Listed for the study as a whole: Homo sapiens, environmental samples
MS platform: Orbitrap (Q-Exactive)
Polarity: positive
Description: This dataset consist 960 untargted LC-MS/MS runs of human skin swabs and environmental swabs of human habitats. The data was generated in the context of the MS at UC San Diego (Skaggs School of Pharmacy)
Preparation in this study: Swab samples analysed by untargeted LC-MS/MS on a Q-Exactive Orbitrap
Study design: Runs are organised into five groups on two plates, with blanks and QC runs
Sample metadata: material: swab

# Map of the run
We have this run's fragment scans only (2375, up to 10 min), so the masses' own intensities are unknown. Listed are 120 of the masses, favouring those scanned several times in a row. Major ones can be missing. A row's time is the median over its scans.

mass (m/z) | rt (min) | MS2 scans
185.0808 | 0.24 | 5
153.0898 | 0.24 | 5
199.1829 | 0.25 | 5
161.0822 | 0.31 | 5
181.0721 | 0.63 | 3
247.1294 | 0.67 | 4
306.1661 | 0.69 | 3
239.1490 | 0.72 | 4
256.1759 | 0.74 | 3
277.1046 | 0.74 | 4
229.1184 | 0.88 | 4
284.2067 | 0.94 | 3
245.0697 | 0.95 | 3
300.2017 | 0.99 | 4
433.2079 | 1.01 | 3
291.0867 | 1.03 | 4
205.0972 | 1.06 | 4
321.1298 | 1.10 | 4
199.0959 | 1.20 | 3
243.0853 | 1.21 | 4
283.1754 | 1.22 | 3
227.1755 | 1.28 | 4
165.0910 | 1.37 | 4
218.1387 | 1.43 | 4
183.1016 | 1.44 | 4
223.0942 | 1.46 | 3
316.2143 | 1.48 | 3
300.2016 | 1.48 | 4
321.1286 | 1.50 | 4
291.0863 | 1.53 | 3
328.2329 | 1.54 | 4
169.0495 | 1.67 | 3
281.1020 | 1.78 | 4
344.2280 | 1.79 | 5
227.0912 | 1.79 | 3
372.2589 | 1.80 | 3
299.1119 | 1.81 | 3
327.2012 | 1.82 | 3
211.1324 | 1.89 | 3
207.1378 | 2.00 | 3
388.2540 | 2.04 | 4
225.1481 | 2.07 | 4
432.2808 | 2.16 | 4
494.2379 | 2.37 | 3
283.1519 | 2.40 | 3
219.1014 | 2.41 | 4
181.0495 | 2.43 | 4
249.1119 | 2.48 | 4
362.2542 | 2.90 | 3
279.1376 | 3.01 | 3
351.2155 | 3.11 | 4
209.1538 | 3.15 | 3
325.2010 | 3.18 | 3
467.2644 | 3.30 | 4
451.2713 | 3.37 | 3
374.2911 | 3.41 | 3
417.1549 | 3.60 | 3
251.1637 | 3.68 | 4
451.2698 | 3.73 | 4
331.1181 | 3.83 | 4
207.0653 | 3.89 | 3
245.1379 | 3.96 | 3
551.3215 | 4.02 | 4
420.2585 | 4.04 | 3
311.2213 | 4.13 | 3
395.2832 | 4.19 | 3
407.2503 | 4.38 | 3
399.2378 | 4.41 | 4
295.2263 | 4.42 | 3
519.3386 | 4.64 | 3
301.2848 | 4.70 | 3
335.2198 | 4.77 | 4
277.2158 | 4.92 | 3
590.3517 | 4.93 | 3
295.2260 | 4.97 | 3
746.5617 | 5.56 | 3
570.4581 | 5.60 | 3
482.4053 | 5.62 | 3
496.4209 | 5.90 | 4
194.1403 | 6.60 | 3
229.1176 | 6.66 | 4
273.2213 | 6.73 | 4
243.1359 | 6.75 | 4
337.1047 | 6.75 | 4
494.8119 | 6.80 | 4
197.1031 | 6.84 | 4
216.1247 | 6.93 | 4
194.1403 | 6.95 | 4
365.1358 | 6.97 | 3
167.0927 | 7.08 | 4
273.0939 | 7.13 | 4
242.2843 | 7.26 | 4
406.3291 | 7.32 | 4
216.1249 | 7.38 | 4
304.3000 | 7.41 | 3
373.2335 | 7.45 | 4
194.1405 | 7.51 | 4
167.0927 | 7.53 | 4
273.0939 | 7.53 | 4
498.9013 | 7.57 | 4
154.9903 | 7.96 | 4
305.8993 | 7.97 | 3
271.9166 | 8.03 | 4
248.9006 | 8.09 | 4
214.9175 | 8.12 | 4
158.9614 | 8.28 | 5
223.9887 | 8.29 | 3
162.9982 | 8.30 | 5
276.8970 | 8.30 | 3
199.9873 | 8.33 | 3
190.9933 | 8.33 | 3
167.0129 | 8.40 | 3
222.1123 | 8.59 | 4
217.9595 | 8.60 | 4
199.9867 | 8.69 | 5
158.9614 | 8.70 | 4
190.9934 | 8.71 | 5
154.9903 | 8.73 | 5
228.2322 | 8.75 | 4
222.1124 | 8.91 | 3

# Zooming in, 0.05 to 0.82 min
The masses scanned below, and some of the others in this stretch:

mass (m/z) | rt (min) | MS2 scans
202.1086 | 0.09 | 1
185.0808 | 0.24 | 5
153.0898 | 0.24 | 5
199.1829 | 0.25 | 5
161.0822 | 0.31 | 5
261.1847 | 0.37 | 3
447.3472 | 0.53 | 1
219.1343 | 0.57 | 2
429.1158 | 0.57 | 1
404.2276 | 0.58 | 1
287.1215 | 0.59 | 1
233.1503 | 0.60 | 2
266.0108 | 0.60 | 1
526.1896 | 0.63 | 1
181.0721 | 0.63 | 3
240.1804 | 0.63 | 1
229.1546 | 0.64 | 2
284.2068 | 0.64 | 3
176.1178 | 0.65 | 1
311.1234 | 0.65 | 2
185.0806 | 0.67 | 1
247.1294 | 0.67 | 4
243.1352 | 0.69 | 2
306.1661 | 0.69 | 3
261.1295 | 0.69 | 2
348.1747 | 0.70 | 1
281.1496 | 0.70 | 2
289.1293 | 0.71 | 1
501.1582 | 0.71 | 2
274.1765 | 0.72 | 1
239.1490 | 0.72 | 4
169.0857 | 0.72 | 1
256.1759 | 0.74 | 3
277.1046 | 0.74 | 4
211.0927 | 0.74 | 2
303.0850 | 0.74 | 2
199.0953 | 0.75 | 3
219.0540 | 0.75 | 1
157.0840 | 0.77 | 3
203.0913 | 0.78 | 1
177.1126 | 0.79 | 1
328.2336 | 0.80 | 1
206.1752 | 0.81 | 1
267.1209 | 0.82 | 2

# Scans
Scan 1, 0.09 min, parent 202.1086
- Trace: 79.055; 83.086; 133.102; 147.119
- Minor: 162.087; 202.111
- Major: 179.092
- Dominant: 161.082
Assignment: Composition C10H12N5+; not identified further.
Peak assignments: 161.082 C8H9N4+ (loss of C2H3N); 202.111 C10H12N5+ (precursor)

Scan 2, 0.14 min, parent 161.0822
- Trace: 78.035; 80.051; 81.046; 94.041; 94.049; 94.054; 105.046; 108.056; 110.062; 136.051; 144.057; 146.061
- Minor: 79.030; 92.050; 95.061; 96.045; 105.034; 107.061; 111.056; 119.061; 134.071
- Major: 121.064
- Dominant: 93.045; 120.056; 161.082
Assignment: Composition C8H9N4+; not identified further.
Peak assignments: 79.030 C4H3N2+ (loss of C4H6N2); 92.050 C6H6N+ (loss of C2H3N3); 93.045 C5H5N2+ (loss of C3H4N2); 95.061 C5H7N2+ (loss of C3H2N2); 107.061 C6H7N2+ (loss of C2H2N2); 108.056 C5H6N3+ (loss of C3H3N); 119.061 C7H7N2+ (loss of CH2N2); 120.056 C6H6N3+ (loss of C2H3N); 121.064 C6H7N3+•; 134.071 C7H8N3+ (loss of HCN); 161.082 C8H9N4+ (precursor)

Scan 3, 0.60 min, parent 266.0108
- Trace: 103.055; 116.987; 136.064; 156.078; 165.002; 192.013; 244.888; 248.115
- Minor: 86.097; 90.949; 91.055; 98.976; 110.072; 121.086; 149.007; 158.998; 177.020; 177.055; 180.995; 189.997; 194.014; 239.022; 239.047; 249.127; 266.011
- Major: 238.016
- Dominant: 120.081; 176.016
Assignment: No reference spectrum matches. Formula: undetermined. Mass differences fit CO to 238.016.

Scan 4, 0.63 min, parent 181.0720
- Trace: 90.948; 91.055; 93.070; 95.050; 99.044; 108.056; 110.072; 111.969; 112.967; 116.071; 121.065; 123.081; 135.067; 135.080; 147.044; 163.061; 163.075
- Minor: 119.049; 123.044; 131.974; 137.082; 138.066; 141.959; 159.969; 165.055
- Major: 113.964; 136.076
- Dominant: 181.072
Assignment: Best ion formula, uncertain: C7H9N4O2+.

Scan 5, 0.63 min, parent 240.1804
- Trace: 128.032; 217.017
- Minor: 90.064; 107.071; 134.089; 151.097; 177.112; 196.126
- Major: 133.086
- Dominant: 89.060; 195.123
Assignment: [M+NH4]+ of C10H22O5, probably 3,6,9,12-Tetraoxatetradecan-1-ol, CCOCCOCCOCCOCCO. Class: Organooxygen compounds.
Peak assignments: 89.060 C4H9O2+; 107.071 C4H11O3+ from *OCCOCCO; 151.097 C6H15O4+ from *OCCOCCOCCO; 177.112 C8H17O4+; 195.123 C8H19O5+ (loss of C2H7N)
Structure candidates for C10H22O5 [M+NH4]+, most likely first: 3,6,9,12-Tetraoxatetradecan-1-ol, CCOCCOCCOCCOCCO (0.73); other (0.27)

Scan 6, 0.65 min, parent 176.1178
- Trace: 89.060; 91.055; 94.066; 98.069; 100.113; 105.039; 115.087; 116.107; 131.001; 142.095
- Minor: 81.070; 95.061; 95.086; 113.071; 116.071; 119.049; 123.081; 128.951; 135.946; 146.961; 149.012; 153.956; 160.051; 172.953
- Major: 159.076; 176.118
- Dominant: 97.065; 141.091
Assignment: Best ion formula, uncertain: C10H14N3+. A better scan would help confirm this. Some main peaks are unassigned, so the spectrum may be mixed.

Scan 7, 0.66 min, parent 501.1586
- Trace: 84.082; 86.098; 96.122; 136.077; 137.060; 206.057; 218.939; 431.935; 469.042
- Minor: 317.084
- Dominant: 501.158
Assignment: Best ion formula, uncertain: C20H30NaO13+. A better scan would help confirm this.
Peak assignments: 137.060 C8H9O2+; 206.057 C11H10O4+•; 317.084 C11H18NaO9+; 501.158 C20H30NaO13+ (precursor)
Structure candidates for C20H30O13 [M+Na]+, most likely first: Kelampayoside A, COc1cc(OC2OC(COC3OCC(O)(CO)C3O)C(O)C(O)C2O)cc(OC)c1OC (0.22); other (0.78)

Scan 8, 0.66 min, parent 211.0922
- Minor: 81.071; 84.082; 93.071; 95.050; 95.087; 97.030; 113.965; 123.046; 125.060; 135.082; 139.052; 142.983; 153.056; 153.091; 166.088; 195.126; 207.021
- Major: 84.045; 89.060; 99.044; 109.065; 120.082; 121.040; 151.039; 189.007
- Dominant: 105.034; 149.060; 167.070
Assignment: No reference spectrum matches. Formula: undetermined. By mass alone: 109.065 C7H9O+, 95.050 C6H7O+, 84.045 C4H6NO+. Commonly read as 84.045 (glutamate or glutamine fragment), though other structures fit.

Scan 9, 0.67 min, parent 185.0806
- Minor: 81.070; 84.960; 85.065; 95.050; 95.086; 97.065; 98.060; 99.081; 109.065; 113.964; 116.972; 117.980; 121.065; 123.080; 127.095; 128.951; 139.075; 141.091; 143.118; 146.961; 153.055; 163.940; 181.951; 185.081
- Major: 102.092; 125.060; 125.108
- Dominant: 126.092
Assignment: Ion C9H13O4+, likely [M+H]+ of C9H12O4; structure open. Some main peaks are unassigned, so the spectrum may be mixed.

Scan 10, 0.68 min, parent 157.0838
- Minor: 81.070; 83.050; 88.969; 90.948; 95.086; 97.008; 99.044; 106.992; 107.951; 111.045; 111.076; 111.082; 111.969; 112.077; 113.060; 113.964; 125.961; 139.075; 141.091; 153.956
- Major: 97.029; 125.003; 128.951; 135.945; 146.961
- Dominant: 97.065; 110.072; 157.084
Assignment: Best ion formula, uncertain: C6H14NaO3+. This spectrum alone may not be enough to confirm it.

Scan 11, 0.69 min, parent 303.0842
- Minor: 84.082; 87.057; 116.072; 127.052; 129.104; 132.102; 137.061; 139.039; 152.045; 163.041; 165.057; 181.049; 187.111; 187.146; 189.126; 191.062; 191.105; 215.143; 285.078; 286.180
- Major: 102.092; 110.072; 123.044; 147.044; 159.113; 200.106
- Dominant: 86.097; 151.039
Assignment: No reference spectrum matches. Formula: undetermined. Mass differences fit C6H8O6 to 127.052. By mass alone: 139.039 C7H7O3+, 132.102 C6H14NO2+, 123.044 C7H7O2+, 102.092 C5H12NO+, 86.097 C5H12N+. Commonly read as 86.097 (leucine or isoleucine immonium), though other structures fit.

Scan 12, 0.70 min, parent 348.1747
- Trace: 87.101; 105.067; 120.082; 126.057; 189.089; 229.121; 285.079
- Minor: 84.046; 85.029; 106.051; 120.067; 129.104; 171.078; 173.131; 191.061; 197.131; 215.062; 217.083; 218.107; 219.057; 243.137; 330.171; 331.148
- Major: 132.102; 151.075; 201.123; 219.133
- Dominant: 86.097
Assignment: Best ion formula, uncertain: C14H26N3O7+. Another ion of the same compound would help confirm this.
Peak assignments: 86.097 C5H12N+; 105.067 C3H9N2O2+; 120.082 C8H10N+; 132.102 C6H14NO2+; 151.075 C9H11O2+; 191.061 C13H7N2+; 201.123 C9H17N2O3+; 219.133 C9H19N2O4+

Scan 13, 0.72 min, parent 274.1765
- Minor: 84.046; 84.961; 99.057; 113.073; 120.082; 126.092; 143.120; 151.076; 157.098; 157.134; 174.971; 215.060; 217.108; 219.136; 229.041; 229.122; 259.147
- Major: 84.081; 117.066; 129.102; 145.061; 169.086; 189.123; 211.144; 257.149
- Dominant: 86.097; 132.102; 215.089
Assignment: Ion C12H24N3O4+, likely [M+H]+ of C12H23N3O4; structure open. Class: Carboxylic acids and derivatives.
Peak assignments: 84.081 C5H10N+; 86.097 C5H12N+; 117.066 C4H9N2O2+; 129.102 C6H13N2O+; 132.102 C6H14NO2+; 145.061 C5H9N2O3+; 151.076 C9H11O2+; 157.134 C8H17N2O+; 169.086 C9H13O3+; 189.123 C8H17N2O3+ (loss of C4H7NO); 211.144 C11H19N2O2+ (loss of CH5NO2); 257.149 C12H21N2O4+ (loss of NH3)
Structure candidates for C12H23N3O4 [M+H]+, most likely first: Ala-Ala-Ile, CCC(C)C(NC(=O)C(C)NC(=O)C(C)N)C(=O)O (0.14); Ala-Ala-Leu, CC(C)CC(NC(=O)C(C)NC(=O)C(C)N)C(=O)O (0.05); other (0.81)

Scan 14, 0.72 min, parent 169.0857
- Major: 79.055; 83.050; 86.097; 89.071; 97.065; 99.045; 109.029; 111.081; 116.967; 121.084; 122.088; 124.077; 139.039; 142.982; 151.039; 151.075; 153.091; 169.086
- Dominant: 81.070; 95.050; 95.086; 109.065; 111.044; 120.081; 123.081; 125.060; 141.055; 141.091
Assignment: The ion is best explained as C9H13O3+.
Peak assignments: 79.055 C6H7+ (loss of C3H6O3); 81.070 C6H9+ (loss of C3H4O3); 83.050 C5H7O+ (loss of C4H6O2); 95.050 C6H7O+ (loss of C3H6O2); 95.086 C7H11+ (loss of C2H2O3); 97.065 C6H9O+ (loss of C3H4O2); 99.045 C5H7O2+ (loss of C4H6O); 109.029 C6H5O2+ (loss of C3H8O); 109.065 C7H9O+ (loss of C2H4O2); 111.044 C6H7O2+ (loss of C3H6O); 111.081 C7H11O+ (loss of C2H2O2); 123.081 C8H11O+ (loss of CH2O2); 125.060 C7H9O2+ (loss of C2H4O); 139.039 C7H7O3+ (loss of C2H6); 141.055 C7H9O3+ (loss of C2H4); 141.091 C8H13O2+ (loss of CO); 151.075 C9H11O2+ (loss of H2O); 169.086 C9H13O3+ (precursor)

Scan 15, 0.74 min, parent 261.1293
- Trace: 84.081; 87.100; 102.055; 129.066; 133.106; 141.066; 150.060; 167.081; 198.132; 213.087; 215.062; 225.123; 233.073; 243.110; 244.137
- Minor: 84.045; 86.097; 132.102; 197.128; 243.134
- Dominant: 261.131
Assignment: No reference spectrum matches. Formula: undetermined. By mass alone: 84.081 C5H10N+.

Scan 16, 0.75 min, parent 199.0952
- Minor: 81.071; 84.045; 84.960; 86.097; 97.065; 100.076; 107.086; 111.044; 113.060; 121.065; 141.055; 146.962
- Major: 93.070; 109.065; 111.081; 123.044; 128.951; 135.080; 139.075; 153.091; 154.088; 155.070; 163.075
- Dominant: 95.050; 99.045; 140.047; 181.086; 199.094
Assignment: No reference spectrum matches. Formula: undetermined. Mass differences fit H2O to 181.086, 2 H2O to 163.075, C2H4O2 to 139.075, CH2O2 + H2O to 135.080. By mass alone: 155.070 C8H11O3+, 141.055 C7H9O3+, 135.080 C9H11O+, 123.044 C7H7O2+, 121.065 C8H9O+, 113.060 C6H9O2+, 111.081 C7H11O+, 111.044 C6H7O2+, 109.065 C7H9O+, 107.086 C8H11+, 99.045 C5H7O2+, 97.065 C6H9O+, 95.050 C6H7O+, 93.070 C7H9+, 81.071 C6H9+.

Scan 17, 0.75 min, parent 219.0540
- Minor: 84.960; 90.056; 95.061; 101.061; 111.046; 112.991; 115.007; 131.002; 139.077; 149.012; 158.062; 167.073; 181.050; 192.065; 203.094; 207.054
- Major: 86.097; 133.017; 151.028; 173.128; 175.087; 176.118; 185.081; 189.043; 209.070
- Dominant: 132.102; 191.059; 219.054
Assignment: Reads as iron adduct ion (FeC5H15N4O2+). A better scan would help confirm this.

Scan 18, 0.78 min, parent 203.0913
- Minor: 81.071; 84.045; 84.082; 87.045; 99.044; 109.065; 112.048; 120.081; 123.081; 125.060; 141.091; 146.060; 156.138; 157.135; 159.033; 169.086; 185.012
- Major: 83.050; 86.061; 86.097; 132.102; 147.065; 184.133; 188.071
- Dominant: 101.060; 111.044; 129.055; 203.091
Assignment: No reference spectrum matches. Formula: undetermined. By mass alone: 129.055 C6H9O3+, 125.060 C7H9O2+, 123.081 C8H11O+, 120.081 C8H10N+, 111.044 C6H7O2+, 109.065 C7H9O+, 101.060 C5H9O2+, 99.044 C5H7O2+, 87.045 C4H7O2+, 86.061 C4H8NO+, 84.045 C4H6NO+, 83.050 C5H7O+, 81.071 C6H9+. Commonly read as 84.045 (glutamate or glutamine fragment), though other structures fit.

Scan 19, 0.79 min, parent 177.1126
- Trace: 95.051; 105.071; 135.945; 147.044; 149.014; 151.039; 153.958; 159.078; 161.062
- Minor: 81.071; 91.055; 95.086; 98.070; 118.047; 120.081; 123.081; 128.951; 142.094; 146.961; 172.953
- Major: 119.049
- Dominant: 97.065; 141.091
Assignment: Ion C8H17O4+, likely [M+H]+ of C8H16O4; structure open.
Peak assignments: 81.071 C6H9+; 91.055 C7H7+; 95.086 C7H11+; 97.065 C6H9O+; 123.081 C8H11O+ (loss of 3 H2O); 141.091 C8H13O2+ (loss of 2 H2O)
Structure candidates for C8H16O4 [M+H]+, most likely first: CC(O)C1(O)CCC(O)OC1C (in silico) (0.18); 2,3-Dihydropyrenophorolic acid, CC(O)CCC(O)CCC(=O)O (0.04); other (0.78)

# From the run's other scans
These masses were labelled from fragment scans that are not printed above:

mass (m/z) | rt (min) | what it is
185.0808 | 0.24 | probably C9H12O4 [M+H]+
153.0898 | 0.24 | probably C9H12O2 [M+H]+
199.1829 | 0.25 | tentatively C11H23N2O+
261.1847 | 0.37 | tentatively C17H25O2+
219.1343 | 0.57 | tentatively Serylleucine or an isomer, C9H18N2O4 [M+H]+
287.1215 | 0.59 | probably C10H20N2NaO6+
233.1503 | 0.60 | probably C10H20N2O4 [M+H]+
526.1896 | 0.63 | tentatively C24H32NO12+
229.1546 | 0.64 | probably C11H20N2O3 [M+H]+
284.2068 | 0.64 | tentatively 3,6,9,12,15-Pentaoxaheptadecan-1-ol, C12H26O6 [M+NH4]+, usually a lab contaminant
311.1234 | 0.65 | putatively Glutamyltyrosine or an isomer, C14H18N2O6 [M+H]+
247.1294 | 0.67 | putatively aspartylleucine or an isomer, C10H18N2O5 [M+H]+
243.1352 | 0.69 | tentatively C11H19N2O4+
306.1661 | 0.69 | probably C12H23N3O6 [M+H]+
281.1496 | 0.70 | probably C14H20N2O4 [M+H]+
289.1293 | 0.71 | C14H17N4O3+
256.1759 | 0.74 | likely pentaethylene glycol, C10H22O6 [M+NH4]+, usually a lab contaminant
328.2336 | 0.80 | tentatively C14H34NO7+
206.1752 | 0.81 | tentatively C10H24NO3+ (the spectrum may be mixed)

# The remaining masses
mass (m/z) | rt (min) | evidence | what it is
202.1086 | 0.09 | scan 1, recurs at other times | C10H12N5+ (perhaps background, or a peak's tail)
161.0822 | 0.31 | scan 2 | C8H9N4+
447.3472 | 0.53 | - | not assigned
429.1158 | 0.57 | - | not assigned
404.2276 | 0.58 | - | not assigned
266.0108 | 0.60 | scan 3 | not assigned
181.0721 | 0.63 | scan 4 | tentatively C7H9N4O2+
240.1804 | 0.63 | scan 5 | likely 3,6,9,12-Tetraoxatetradecan-1-ol, C10H22O5 [M+NH4]+, usually a lab contaminant
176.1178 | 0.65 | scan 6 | tentatively C10H14N3+ (the spectrum may be mixed)
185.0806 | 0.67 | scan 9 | probably C9H12O4 [M+H]+ (the spectrum may be mixed)
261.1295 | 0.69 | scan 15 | not assigned
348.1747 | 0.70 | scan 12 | tentatively C14H26N3O7+
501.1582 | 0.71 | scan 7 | tentatively C20H30NaO13+
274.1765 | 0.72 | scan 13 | probably C12H23N3O4 [M+H]+
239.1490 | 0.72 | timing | probably [M+H]+ of the molecule that gives 256.1759 (likely pentaethylene glycol), usually a lab contaminant
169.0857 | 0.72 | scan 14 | C9H13O3+
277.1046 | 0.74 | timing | probably [M+K]+ of the molecule that gives 256.1759 (likely pentaethylene glycol), usually a lab contaminant
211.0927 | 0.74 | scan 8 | not assigned
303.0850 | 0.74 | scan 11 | not assigned
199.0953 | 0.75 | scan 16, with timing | probably [M+Na]+ of the molecule that gives 177.1126 (C8H16O4)
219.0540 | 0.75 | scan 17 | probably an iron adduct ion
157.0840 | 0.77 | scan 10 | tentatively C6H14NaO3+
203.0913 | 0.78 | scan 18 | not assigned
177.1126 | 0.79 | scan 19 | probably C8H16O4 [M+H]+
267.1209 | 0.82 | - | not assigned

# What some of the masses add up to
- At 0.74 min, 3 masses probably come from one molecule, likely pentaethylene glycol (C10H22O6), usually a lab contaminant: 256.1759 [M+NH4]+, 239.1490 [M+H]+ and 277.1046 [M+K]+.
- At 0.79 min, 2 masses probably come from one molecule, C8H16O4: 177.1126 [M+H]+ and 199.0953 [M+Na]+.